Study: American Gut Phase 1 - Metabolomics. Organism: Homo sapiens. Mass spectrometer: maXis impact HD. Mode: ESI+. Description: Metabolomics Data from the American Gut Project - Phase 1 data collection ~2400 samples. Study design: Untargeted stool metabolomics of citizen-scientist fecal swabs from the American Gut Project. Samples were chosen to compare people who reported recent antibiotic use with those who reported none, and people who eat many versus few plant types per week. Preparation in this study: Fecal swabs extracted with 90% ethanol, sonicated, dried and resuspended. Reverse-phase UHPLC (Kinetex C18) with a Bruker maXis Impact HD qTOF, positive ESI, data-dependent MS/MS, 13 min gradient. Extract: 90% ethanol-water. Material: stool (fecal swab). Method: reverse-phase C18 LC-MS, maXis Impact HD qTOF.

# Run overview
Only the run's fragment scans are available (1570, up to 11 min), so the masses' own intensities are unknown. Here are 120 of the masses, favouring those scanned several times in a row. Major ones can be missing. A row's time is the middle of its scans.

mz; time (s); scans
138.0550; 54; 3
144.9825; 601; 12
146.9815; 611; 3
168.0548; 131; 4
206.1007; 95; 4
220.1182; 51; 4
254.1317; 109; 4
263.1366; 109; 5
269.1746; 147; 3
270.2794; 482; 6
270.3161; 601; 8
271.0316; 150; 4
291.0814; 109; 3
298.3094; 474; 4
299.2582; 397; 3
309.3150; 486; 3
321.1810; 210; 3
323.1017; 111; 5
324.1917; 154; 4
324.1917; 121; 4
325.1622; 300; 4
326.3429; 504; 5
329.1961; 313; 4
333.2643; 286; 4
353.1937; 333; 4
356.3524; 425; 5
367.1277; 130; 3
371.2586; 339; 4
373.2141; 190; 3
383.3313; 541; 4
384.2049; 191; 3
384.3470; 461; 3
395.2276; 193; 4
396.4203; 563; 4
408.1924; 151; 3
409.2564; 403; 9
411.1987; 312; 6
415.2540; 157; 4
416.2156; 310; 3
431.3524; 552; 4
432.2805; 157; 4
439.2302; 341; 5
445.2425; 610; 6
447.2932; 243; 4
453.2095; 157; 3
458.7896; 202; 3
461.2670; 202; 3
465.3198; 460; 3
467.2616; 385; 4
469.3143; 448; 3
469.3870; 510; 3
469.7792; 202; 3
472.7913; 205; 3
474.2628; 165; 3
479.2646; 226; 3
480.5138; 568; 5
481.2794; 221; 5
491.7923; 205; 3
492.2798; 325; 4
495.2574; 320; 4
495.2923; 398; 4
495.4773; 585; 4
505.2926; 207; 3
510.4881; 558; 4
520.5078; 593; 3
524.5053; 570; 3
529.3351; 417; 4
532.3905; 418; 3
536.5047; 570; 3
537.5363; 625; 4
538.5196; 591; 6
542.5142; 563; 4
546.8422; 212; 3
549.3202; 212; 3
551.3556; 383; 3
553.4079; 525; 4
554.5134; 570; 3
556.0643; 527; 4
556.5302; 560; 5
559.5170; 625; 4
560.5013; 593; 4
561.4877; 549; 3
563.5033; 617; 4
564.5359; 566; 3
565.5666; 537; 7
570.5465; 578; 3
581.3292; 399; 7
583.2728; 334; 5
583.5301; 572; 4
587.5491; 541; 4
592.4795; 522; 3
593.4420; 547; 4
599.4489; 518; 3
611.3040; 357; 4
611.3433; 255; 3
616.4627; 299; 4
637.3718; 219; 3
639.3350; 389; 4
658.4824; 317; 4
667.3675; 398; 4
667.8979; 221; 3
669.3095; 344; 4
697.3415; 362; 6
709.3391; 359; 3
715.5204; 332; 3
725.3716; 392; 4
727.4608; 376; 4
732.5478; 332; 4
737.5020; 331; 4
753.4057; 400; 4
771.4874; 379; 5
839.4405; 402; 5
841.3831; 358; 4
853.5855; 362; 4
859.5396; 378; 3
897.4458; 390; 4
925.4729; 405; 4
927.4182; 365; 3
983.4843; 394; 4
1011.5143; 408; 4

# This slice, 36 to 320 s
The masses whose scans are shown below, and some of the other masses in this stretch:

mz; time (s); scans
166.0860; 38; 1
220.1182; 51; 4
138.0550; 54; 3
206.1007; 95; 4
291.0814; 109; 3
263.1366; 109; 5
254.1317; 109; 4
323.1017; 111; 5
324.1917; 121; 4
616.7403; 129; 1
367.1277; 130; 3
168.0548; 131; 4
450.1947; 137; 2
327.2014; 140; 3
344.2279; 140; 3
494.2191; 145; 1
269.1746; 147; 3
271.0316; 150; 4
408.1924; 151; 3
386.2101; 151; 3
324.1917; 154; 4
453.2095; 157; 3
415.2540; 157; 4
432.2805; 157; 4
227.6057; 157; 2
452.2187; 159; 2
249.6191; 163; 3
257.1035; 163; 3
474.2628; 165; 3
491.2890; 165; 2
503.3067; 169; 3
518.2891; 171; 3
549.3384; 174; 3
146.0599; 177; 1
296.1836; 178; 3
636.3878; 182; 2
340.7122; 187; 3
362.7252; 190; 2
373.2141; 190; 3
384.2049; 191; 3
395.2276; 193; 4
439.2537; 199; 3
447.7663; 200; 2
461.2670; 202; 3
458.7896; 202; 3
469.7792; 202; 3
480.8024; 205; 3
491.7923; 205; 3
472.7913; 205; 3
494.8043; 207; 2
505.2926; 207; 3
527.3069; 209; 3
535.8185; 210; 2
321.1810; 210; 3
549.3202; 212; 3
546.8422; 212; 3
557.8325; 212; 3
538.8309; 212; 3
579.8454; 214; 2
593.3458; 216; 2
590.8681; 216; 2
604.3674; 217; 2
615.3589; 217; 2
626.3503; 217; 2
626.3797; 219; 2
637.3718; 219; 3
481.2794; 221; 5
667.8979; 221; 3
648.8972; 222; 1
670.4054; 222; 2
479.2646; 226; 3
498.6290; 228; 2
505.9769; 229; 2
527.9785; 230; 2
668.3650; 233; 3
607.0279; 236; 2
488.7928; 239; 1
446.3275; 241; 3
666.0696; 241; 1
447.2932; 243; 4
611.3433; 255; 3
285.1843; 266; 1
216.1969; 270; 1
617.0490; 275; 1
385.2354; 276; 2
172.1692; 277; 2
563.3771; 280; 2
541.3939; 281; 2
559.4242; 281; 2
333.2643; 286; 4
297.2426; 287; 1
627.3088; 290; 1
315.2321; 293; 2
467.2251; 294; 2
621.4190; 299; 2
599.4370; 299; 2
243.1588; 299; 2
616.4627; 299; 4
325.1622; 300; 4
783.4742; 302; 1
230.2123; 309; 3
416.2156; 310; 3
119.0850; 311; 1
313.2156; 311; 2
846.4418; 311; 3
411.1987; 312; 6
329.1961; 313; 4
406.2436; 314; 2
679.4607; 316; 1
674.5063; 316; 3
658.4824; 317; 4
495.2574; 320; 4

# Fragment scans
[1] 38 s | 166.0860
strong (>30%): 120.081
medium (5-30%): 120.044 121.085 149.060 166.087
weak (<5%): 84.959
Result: Phenylalanine, NC(Cc1ccccc1)C(=O)O; C9H11NO2, [M+H]+. No standard was run. Confidence 0.90. Likely class: Carboxylic acids and derivatives.
Possible structures for C9H11NO2 [M+H]+ (probability):
  0.90 Phenylalanine, NC(Cc1ccccc1)C(=O)O
  0.10 something else
Annotated peaks:
  166.087 = C9H12NO2+ precursor
  149.060 = C9H9O2+ (loss of NH3)
  120.081 = C8H10N+ phenylalanine immonium
  120.044 = C7H6NO+ (loss of C2H6O)

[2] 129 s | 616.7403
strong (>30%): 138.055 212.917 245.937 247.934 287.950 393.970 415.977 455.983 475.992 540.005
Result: Likely inorganic or metal-containing ion. Confidence 0.80.

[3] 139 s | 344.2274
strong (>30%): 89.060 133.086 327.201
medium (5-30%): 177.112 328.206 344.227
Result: heptaethylene glycol, OCCOCCOCCOCCOCCOCCOCCO; C14H30O8, [M+NH4]+. No standard was run. Confidence 0.97. Likely class: Organooxygen compounds.
Possible structures for C14H30O8 [M+NH4]+ (probability):
  0.97 heptaethylene glycol, OCCOCCOCCOCCOCCOCCOCCO
  0.03 something else
Annotated peaks:
  344.227 = C14H34NO8+ precursor
  327.201 = C14H31O8+ (loss of NH3)
  177.112 = C8H17O4+
  133.086 = C6H13O3+
  89.060 = C4H9O2+

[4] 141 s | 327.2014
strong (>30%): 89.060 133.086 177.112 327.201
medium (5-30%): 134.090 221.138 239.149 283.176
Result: Elutes with scan 3, and together they fit one molecule, C14H30O8, as [M+NH4]+ there and [M+H]+ here. The ion is then C14H31O8+.
Annotated peaks:
  327.201 = C14H31O8+ precursor
  283.176 = C12H27O7+ (loss of C2H4O)
  239.149 = C10H23O6+ (loss of C4H8O2)
  221.138 = C10H21O5+
  177.112 = C8H17O4+
  133.086 = C6H13O3+
  89.060 = C4H9O2+

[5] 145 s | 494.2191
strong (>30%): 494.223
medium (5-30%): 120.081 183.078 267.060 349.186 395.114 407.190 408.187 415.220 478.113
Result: Small ions: 120.081 C8H10N+.

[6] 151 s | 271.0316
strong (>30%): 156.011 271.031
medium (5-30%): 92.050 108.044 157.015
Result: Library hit: sulfamethizole; C9H10N4O2S2; [M+H]+; Cc1nnc(NS(=O)(=O)c2ccc(N)cc2)s1.
Annotated peaks:
  271.031 = C9H11N4O2S2+ precursor
  156.011 = C6H6NO2S+
  108.044 = C6H6NO+
  92.050 = C6H6N+

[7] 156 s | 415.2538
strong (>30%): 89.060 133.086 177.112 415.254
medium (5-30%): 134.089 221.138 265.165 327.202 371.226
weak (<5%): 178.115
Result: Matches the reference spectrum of Nonaethylene glycol. Formula C18H38O10, ion [M+H]+, structure OCCOCCOCCOCCOCCOCCOCCOCCOCCO. Stereochemistry is not determined.
Annotated peaks:
  415.254 = C18H39O10+ precursor
  371.226 = C16H35O9+ (loss of C2H4O)
  327.202 = C14H31O8+ (loss of C4H8O2)
  265.165 = C12H25O6+
  221.138 = C10H21O5+
  177.112 = C8H17O4+
  133.086 = C6H13O3+
  89.060 = C4H9O2+

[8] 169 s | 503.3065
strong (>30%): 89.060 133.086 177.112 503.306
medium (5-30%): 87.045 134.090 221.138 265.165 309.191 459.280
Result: [M+H]+, C22H46O12, OCCOCCOCCOCCOCCOCCOCCOCCOCCOCCOCCO, undecaethylene glycol [level 2] Isomers are not excluded.
Annotated peaks:
  503.306 = C22H47O12+ precursor
  265.165 = C12H25O6+
  221.138 = C10H21O5+
  177.112 = C8H17O4+
  133.086 = C6H13O3+
  89.060 = C4H9O2+
  87.045 = C4H7O2+

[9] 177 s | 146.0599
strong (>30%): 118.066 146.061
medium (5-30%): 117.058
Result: The ion is C9H8NO+. Confidence 1.00.
Annotated peaks:
  146.061 = C9H8NO+ precursor
  118.066 = C8H8N+ (loss of CO)

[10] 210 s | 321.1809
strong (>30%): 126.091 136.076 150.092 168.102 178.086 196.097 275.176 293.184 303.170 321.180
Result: C17H25N2O4+; most likely C17H24N2O4 as [M+H]+. No structure assigned. Confidence 0.91.
Annotated peaks:
  321.180 = C17H25N2O4+ precursor
  303.170 = C17H23N2O3+ (loss of H2O)
  293.184 = C16H25N2O3+ (loss of CO)
  275.176 = C16H23N2O2+ (loss of CH2O2)
  196.097 = C10H14NO3+
  178.086 = C10H12NO2+
  168.102 = C9H14NO2+
  150.092 = C9H12NO+
  136.076 = C8H10NO+
  126.091 = C7H12NO+

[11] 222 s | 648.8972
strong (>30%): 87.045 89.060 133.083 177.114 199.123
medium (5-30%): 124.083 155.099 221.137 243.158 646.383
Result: Small ions: 89.060 C4H9O2+.

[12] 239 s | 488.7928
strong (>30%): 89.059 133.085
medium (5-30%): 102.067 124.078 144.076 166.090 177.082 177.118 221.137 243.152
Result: Small ions: 144.076 C5H10N3O2+, 89.059 C4H9O2+.

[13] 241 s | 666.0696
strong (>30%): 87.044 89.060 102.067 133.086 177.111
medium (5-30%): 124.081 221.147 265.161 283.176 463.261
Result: Small ions: 133.086 C6H13O3+, 89.060 C4H9O2+, 87.044 C4H7O2+.

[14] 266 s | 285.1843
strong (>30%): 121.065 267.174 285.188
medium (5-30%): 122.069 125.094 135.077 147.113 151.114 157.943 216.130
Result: Candidate ion formulas, none certain: C19H25O2+, score 0.92. If right, neutral C19H24O2, [M+H]+. Assuming C19H25O2+: fragments: 267.174 C19H23O+, 121.065 C8H9O+. Neutral losses: H2O to 267.174.

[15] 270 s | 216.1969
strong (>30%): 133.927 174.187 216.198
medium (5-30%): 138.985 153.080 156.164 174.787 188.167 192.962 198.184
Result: The ion is C12H26NO2+. This scan alone may not settle the call. Much of the strong signal is not assigned to this ion.

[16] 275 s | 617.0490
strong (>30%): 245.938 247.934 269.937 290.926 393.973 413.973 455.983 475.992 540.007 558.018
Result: Likely inorganic or metal-containing ion. Confidence 0.80.

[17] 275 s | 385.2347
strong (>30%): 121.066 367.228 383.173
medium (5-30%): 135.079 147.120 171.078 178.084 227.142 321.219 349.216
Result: The ion is C24H33O4+. This scan alone may not settle the call.

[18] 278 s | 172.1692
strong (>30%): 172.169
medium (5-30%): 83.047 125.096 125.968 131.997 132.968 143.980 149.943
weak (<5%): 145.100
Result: Ion formula probably C10H22NO+.

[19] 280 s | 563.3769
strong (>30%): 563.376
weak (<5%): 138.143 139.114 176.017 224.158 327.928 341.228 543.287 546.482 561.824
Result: The ion is C27H56NaO10+. Another ion of the same compound would help confirm this.

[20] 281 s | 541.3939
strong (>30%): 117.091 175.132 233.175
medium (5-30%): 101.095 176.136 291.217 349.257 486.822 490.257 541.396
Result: Likely PPG (9), CC(O)COC(C)COC(C)COC(C)COC(C)COC(C)COC(C)COC(C)COC(C)CO (C27H56O10, [M+H]+). Confidence 0.83. Likely class: Organooxygen compounds.
Possible structures for C27H56O10 [M+H]+ (probability):
  0.83 PPG (9), CC(O)COC(C)COC(C)COC(C)COC(C)COC(C)COC(C)COC(C)COC(C)CO
  0.17 something else
Annotated peaks:
  541.396 = C27H57O10+ precursor
  349.257 = C18H37O6+
  291.217 = C15H31O5+
  233.175 = C12H25O4+
  175.132 = C9H19O3+
  117.091 = C6H13O2+
  101.095 = C6H13O+

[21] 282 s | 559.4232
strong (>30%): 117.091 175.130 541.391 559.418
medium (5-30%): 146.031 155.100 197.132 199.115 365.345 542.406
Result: Small ions: 117.091 C6H13O2+.

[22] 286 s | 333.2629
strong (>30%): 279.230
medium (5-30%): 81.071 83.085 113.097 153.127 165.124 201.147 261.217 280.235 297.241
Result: C18H37O5+; most likely C18H36O5 as [M+H]+. No structure assigned. Confidence 0.97.
Possible structures for C18H36O5 [M+H]+ (probability):
  0.09 10,11,12-trihydroxyoctadecanoic acid, CCCCCCC(O)C(O)C(O)CCCCCCCCC(=O)O
  0.04 9,11,12-trihydroxyoctadecanoic acid, CCCCCCC(O)C(O)CC(O)CCCCCCCC(=O)O
  0.04 9,10,12-trihydroxyoctadecanoic acid, CCCCCCC(O)CC(O)C(O)CCCCCCCC(=O)O
  0.03 Isophloionolic acid, O=C(O)CCCCCCCC(O)C(O)CCCCCCCCO
  0.80 something else
Annotated peaks:
  297.241 = C18H33O3+ (loss of 2 H2O)
  279.230 = C18H31O2+ (loss of 3 H2O)
  201.147 = C11H21O3+
  153.127 = C10H17O+
  83.085 = C6H11+
  81.071 = C6H9+

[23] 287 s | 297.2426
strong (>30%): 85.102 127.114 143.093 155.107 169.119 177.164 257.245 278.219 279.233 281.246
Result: The ion is C18H33O3+. Much of the strong signal is not assigned to this ion.

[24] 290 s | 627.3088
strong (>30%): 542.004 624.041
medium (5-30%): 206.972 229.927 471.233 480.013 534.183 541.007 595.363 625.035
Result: Not annotated.

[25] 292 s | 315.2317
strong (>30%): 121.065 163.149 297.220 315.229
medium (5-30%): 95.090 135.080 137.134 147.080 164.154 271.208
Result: C21H31O2+; most likely C21H30O2 as [M+H]+. No structure assigned. Confidence 0.95. Likely class: Steroids and steroid derivatives.
Possible structures for C21H30O2 [M+H]+ (probability):
  0.11 CC(O)C1CCC2C3CCC4=CC(=O)C=CC4(C)C3CCC12C (in silico)
  0.06 CCC1(O)CCC2C3CCC4=CC(=O)C=CC4(C)C3CCC21C
  0.83 something else
Annotated peaks:
  315.229 = C21H31O2+ precursor
  297.220 = C21H29O+ (loss of H2O)
  163.149 = C12H19+
  147.080 = C10H11O+
  135.080 = C9H11O+
  121.065 = C8H9O+

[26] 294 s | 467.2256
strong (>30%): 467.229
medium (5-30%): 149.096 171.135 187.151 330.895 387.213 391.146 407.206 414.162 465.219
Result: Small ions: 149.096 C10H13O+.

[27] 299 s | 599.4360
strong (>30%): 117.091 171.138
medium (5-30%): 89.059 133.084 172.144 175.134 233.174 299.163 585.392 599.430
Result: C30H63O11+; most likely C30H62O11 as [M+H]+. No structure assigned. Confidence 0.79. Likely class: Organooxygen compounds.
Possible structures for C30H62O11 [M+H]+ (probability):
  0.32 PPG (10), CC(O)COC(C)COC(C)COC(C)COC(C)COC(C)COC(C)COC(C)COC(C)COC(C)CO
  0.13 CC(O)COC(C)COC(C)COC(C)COC(C)COCC(C)OCC(C)OCC(C)OCC(C)OCC(C)O
  0.55 something else
Annotated peaks:
  599.430 = C30H63O11+ precursor
  299.163 = C19H23O3+
  233.174 = C12H25O4+
  171.138 = C10H19O2+
  117.091 = C6H13O2+
  89.059 = C4H9O2+

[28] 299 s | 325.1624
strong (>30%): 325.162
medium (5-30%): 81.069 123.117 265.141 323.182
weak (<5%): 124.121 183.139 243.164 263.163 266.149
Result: Ion formula probably C15H26NaO6+. This scan alone may not settle the call. Confidence 0.82.
Annotated peaks:
  325.162 = C15H26NaO6+ precursor
  265.141 = C13H22NaO4+ (loss of C2H4O2)
  123.117 = C9H15+
  81.069 = C6H9+

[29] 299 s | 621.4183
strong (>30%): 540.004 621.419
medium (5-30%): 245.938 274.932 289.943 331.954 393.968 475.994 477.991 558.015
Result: Elutes with scan 27, and together they fit one molecule, C30H62O11, as [M+H]+ there and [M+Na]+ here. That would make the ion C30H62NaO11+.

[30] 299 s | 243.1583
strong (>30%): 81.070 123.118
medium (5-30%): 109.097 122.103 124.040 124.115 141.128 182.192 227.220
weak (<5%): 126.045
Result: The ion is C13H23O4+. This scan alone may not settle the call.

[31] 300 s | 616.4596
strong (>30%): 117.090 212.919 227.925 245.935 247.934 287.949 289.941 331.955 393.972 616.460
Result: Comes out with scan 27, and the two masses fit one molecule, C30H62O11, as [M+H]+ there and [M+NH4]+ here. The ion is then C30H66NO11+.

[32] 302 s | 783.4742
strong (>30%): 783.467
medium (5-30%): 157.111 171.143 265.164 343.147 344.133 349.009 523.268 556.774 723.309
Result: Ion formula probably C36H72NaO16+. This scan alone may not settle the call.

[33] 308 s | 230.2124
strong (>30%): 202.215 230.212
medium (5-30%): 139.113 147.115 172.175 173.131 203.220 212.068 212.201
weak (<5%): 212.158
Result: C13H28NO2+; most likely C13H27NO2 as [M+H]+. No structure assigned. This scan alone may not settle the call. Confidence 0.87.
Annotated peaks:
  230.212 = C13H28NO2+ precursor
  212.201 = C13H26NO+ (loss of H2O)
  202.215 = C12H28NO+ (loss of CO)

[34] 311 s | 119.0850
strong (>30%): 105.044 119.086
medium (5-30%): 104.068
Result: The ion is C9H11+. This scan alone may not settle the call.

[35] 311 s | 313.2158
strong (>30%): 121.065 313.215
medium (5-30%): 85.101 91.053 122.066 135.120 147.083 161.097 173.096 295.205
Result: C21H29O2+; most likely C21H28O2 as [M+H]+. No structure assigned. Confidence 0.78. Likely class: Steroids and steroid derivatives.
Possible structures for C21H28O2 [M+H]+ (probability):
  0.32 Delta(1)-progesterone, CC(=O)C1CCC2C3CCC4=CC(=O)C=CC4(C)C3CCC12C
  0.07 CC(=O)C1CCC2C3CCc4cc(O)cc(C)c4C3CCC12C
  0.05 CC(=O)C1CCC2C3CCC4(C=CC(=O)C=C4C)C3CCC12C
  0.56 something else
Annotated peaks:
  313.215 = C21H29O2+ precursor
  295.205 = C21H27O+ (loss of H2O)
  173.096 = C12H13O+
  121.065 = C8H9O+
  91.053 = C7H7+
  85.101 = C6H13+

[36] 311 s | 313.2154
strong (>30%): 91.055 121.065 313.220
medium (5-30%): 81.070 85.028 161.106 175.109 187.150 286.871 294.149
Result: C21H29O2+; most likely C21H28O2 as [M+H]+. No structure assigned. Confidence 0.95. Likely class: Steroids and steroid derivatives.
Possible structures for C21H28O2 [M+H]+ (probability):
  0.32 Delta(1)-progesterone, CC(=O)C1CCC2C3CCC4=CC(=O)C=CC4(C)C3CCC12C
  0.08 CC12C=CC(=O)C=C1CCC1C2CCC2(C)C(CCO)=CCC12
  0.06 CCC12CCC3C(CCC4=CC(=O)C=CC43C)C1C=CCC2O
  0.05 15beta-hydroxypregna-1,4,20-trien-3-one, C=CC1CC(O)C2C3CCC4=CC(=O)C=CC4(C)C3CCC12C
  0.05 18-hydroxypregna-1,4,20-trien-3-one, C=CC1CCC2C3CCC4=CC(=O)C=CC4(C)C3CCC12CO
  0.44 something else
Annotated peaks:
  121.065 = C8H9O+
  91.055 = C7H7+
  85.028 = C4H5O2+
  81.070 = C6H9+

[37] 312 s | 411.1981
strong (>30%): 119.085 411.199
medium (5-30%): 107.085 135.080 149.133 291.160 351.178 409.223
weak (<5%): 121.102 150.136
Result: C19H32NaO8+; most likely C19H32O8 as [M+Na]+. No structure assigned. Confidence 0.89.
Annotated peaks:
  411.199 = C19H32NaO8+ precursor
  351.178 = C17H28NaO6+ (loss of C2H4O2)
  291.160 = C17H23O4+
  149.133 = C11H17+
  135.080 = C9H11O+
  119.085 = C9H11+
  107.085 = C8H11+

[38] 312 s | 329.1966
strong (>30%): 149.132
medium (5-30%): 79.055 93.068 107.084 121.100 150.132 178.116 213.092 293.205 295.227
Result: The ion is C17H29O6+. This scan alone may not settle the call. Confidence 0.91.
Annotated peaks:
  149.132 = C11H17+
  121.100 = C9H13+
  79.055 = C6H7+

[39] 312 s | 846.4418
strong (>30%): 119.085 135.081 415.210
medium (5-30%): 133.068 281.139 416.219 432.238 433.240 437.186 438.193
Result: Small ions: 135.081 C9H11O+, 119.085 C9H11+.

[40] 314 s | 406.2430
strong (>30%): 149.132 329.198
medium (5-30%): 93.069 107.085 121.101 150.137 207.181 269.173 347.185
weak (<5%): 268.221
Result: Elutes with scan 37, and the two masses fit one molecule, C19H32O8, as [M+Na]+ there and [M+NH4]+ here. So this ion is probably C19H36NO8+.
Annotated peaks:
  269.173 = C15H25O4+
  149.132 = C11H17+
  121.101 = C9H13+
  107.085 = C8H11+
  93.069 = C7H9+

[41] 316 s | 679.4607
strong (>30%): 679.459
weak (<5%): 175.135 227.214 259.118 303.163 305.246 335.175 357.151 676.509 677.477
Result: Ion formula probably C33H68NaO12+. Another ion of the same compound would help confirm this.

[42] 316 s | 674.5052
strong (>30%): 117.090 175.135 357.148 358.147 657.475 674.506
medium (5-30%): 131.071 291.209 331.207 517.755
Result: Ion formula probably C33H72NO12+. This scan alone may not settle the call.

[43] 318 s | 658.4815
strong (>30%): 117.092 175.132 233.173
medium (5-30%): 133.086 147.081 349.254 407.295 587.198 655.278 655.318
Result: Small ions: 117.092 C6H13O2+.

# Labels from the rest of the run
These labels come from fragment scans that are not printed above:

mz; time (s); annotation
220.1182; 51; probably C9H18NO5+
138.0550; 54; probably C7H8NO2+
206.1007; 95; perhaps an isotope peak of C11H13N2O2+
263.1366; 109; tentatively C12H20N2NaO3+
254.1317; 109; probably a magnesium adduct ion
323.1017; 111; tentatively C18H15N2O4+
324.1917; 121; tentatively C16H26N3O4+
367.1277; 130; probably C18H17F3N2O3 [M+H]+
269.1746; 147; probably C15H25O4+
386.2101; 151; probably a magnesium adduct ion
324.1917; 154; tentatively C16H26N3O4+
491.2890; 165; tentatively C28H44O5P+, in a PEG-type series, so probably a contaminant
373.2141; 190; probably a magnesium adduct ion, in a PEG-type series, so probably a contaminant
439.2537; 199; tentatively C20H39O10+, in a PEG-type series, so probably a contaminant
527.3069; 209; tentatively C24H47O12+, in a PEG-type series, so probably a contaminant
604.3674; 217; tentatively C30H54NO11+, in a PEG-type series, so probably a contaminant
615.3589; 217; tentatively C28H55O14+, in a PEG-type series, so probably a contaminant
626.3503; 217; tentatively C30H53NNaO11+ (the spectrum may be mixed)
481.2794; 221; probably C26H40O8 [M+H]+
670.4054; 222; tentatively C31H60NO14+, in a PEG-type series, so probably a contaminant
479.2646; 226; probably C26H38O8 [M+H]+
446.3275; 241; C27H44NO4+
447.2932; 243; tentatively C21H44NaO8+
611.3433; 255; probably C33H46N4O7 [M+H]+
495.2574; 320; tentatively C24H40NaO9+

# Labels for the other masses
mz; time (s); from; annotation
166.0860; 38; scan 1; Phenylalanine, C9H11NO2 [M+H]+
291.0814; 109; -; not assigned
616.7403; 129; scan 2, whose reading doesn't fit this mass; not assigned
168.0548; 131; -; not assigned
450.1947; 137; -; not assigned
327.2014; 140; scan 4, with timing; probably [M+H]+ of the molecule that gives 344.2279 (heptaethylene glycol), usually a lab contaminant
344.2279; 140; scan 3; heptaethylene glycol, C14H30O8 [M+NH4]+, usually a lab contaminant
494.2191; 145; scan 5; not assigned
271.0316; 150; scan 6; putatively sulfamethizole, C9H10N4O2S2 [M+H]+, often an added standard
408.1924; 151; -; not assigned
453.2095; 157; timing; probably [M+K]+ of the molecule that gives 415.2540 (putatively Nonaethylene glycol), usually a lab contaminant
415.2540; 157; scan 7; putatively Nonaethylene glycol, C18H38O10 [M+H]+, usually a lab contaminant
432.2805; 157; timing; probably [M+NH4]+ of the molecule that gives 415.2540 (putatively Nonaethylene glycol), usually a lab contaminant
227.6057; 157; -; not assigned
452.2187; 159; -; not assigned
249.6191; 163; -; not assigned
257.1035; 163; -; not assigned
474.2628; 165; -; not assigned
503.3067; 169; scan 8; putatively undecaethylene glycol, C22H46O12 [M+H]+, usually a lab contaminant
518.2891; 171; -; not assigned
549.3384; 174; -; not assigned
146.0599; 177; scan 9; C9H8NO+
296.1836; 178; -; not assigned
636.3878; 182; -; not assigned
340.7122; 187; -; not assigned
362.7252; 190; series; probably an ethoxylated polymer, one of a series with steps of C2H4O
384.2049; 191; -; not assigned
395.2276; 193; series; probably an ethoxylated polymer, one of a series with steps of C2H4O
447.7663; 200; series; probably an ethoxylated polymer, one of a series with steps of C2H4O
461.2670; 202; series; probably an ethoxylated polymer, one of a series with steps of C2H4O
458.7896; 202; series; probably an ethoxylated polymer, one of a series with steps of C2H4O
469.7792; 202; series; probably an ethoxylated polymer, one of a series with steps of C2H4O
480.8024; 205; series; probably an ethoxylated polymer, one of a series with steps of C2H4O
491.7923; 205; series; probably an ethoxylated polymer, one of a series with steps of C2H4O
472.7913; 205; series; probably an ethoxylated polymer, one of a series with steps of C2H4O
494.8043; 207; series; probably an ethoxylated polymer, one of a series with steps of C2H4O
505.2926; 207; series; probably an ethoxylated polymer, one of a series with steps of C2H4O
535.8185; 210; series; probably an ethoxylated polymer, one of a series with steps of C2H4O
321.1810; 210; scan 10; probably C17H24N2O4 [M+H]+
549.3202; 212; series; probably an ethoxylated polymer, one of a series with steps of C2H4O
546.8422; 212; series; probably an ethoxylated polymer, one of a series with steps of C2H4O
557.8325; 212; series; probably an ethoxylated polymer, one of a series with steps of C2H4O
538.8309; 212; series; probably an ethoxylated polymer, one of a series with steps of C2H4O
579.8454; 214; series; probably an ethoxylated polymer, one of a series with steps of C2H4O
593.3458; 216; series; probably an ethoxylated polymer, one of a series with steps of C2H4O
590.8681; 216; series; probably an ethoxylated polymer, one of a series with steps of C2H4O
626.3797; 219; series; probably an ethoxylated polymer, one of a series with steps of C2H4O
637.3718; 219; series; probably an ethoxylated polymer, one of a series with steps of C2H4O
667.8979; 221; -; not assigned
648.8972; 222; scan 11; not assigned
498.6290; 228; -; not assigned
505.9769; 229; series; probably an ethoxylated polymer, one of a series with steps of C2H4O
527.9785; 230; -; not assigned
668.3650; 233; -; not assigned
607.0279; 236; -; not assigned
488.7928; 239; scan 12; not assigned
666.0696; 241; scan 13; not assigned
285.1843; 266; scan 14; not assigned
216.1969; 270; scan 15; probably C12H26NO2+ (the spectrum may be mixed)
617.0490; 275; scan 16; probably an inorganic or metal-containing ion
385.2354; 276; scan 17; probably C24H33O4+
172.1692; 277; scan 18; tentatively C10H22NO+
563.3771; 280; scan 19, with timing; probably [M+Na]+ of the molecule that gives 541.3939 (likely PPG (9)), usually a lab contaminant
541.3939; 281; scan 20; likely PPG (9), C27H56O10 [M+H]+, usually a lab contaminant
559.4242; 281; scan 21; not assigned
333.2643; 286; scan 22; probably C18H36O5 [M+H]+
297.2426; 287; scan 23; probably C18H33O3+ (the spectrum may be mixed)
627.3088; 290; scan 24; not assigned
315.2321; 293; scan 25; probably C21H30O2 [M+H]+
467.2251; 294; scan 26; not assigned
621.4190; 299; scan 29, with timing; probably [M+Na]+ of the molecule that gives 599.4370 (C30H62O11)
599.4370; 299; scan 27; probably C30H62O11 [M+H]+
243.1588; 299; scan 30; probably C13H23O4+
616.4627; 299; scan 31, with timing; probably [M+NH4]+ of the molecule that gives 599.4370 (C30H62O11)
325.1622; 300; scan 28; tentatively C15H26NaO6+
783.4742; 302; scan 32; tentatively C36H72NaO16+
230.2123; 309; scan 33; probably C13H27NO2 [M+H]+
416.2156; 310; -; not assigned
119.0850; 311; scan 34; probably C9H11+
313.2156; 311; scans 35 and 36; probably C21H28O2 [M+H]+
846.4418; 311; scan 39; not assigned
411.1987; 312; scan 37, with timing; probably [M+Na]+ of the molecule that gives 406.2436 (C19H32O8)
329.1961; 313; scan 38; probably C17H29O6+
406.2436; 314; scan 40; probably C19H32O8 [M+NH4]+
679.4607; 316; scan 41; tentatively C33H68NaO12+
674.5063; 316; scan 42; tentatively C33H72NO12+
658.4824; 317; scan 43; not assigned

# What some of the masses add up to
- At 140 s, 2 masses probably come from one molecule, heptaethylene glycol (C14H30O8), usually a lab contaminant: 344.2279 [M+NH4]+ and 327.2014 [M+H]+.
- At 157 s, 3 masses probably come from one molecule, putatively Nonaethylene glycol (C18H38O10), usually a lab contaminant: 415.2540 [M+H]+, 432.2805 [M+NH4]+ and 453.2095 [M+K]+.
- At 281 s, 2 masses probably come from one molecule, likely PPG (9) (C27H56O10), usually a lab contaminant: 541.3939 [M+H]+ and 563.3771 [M+Na]+.
- At 299 s, 3 masses probably come from one molecule, C30H62O11: 599.4370 [M+H]+, 621.4190 [M+Na]+ and 616.4627 [M+NH4]+.
- At 314 s, 2 masses probably come from one molecule, C19H32O8: 406.2436 [M+NH4]+ and 411.1987 [M+Na]+.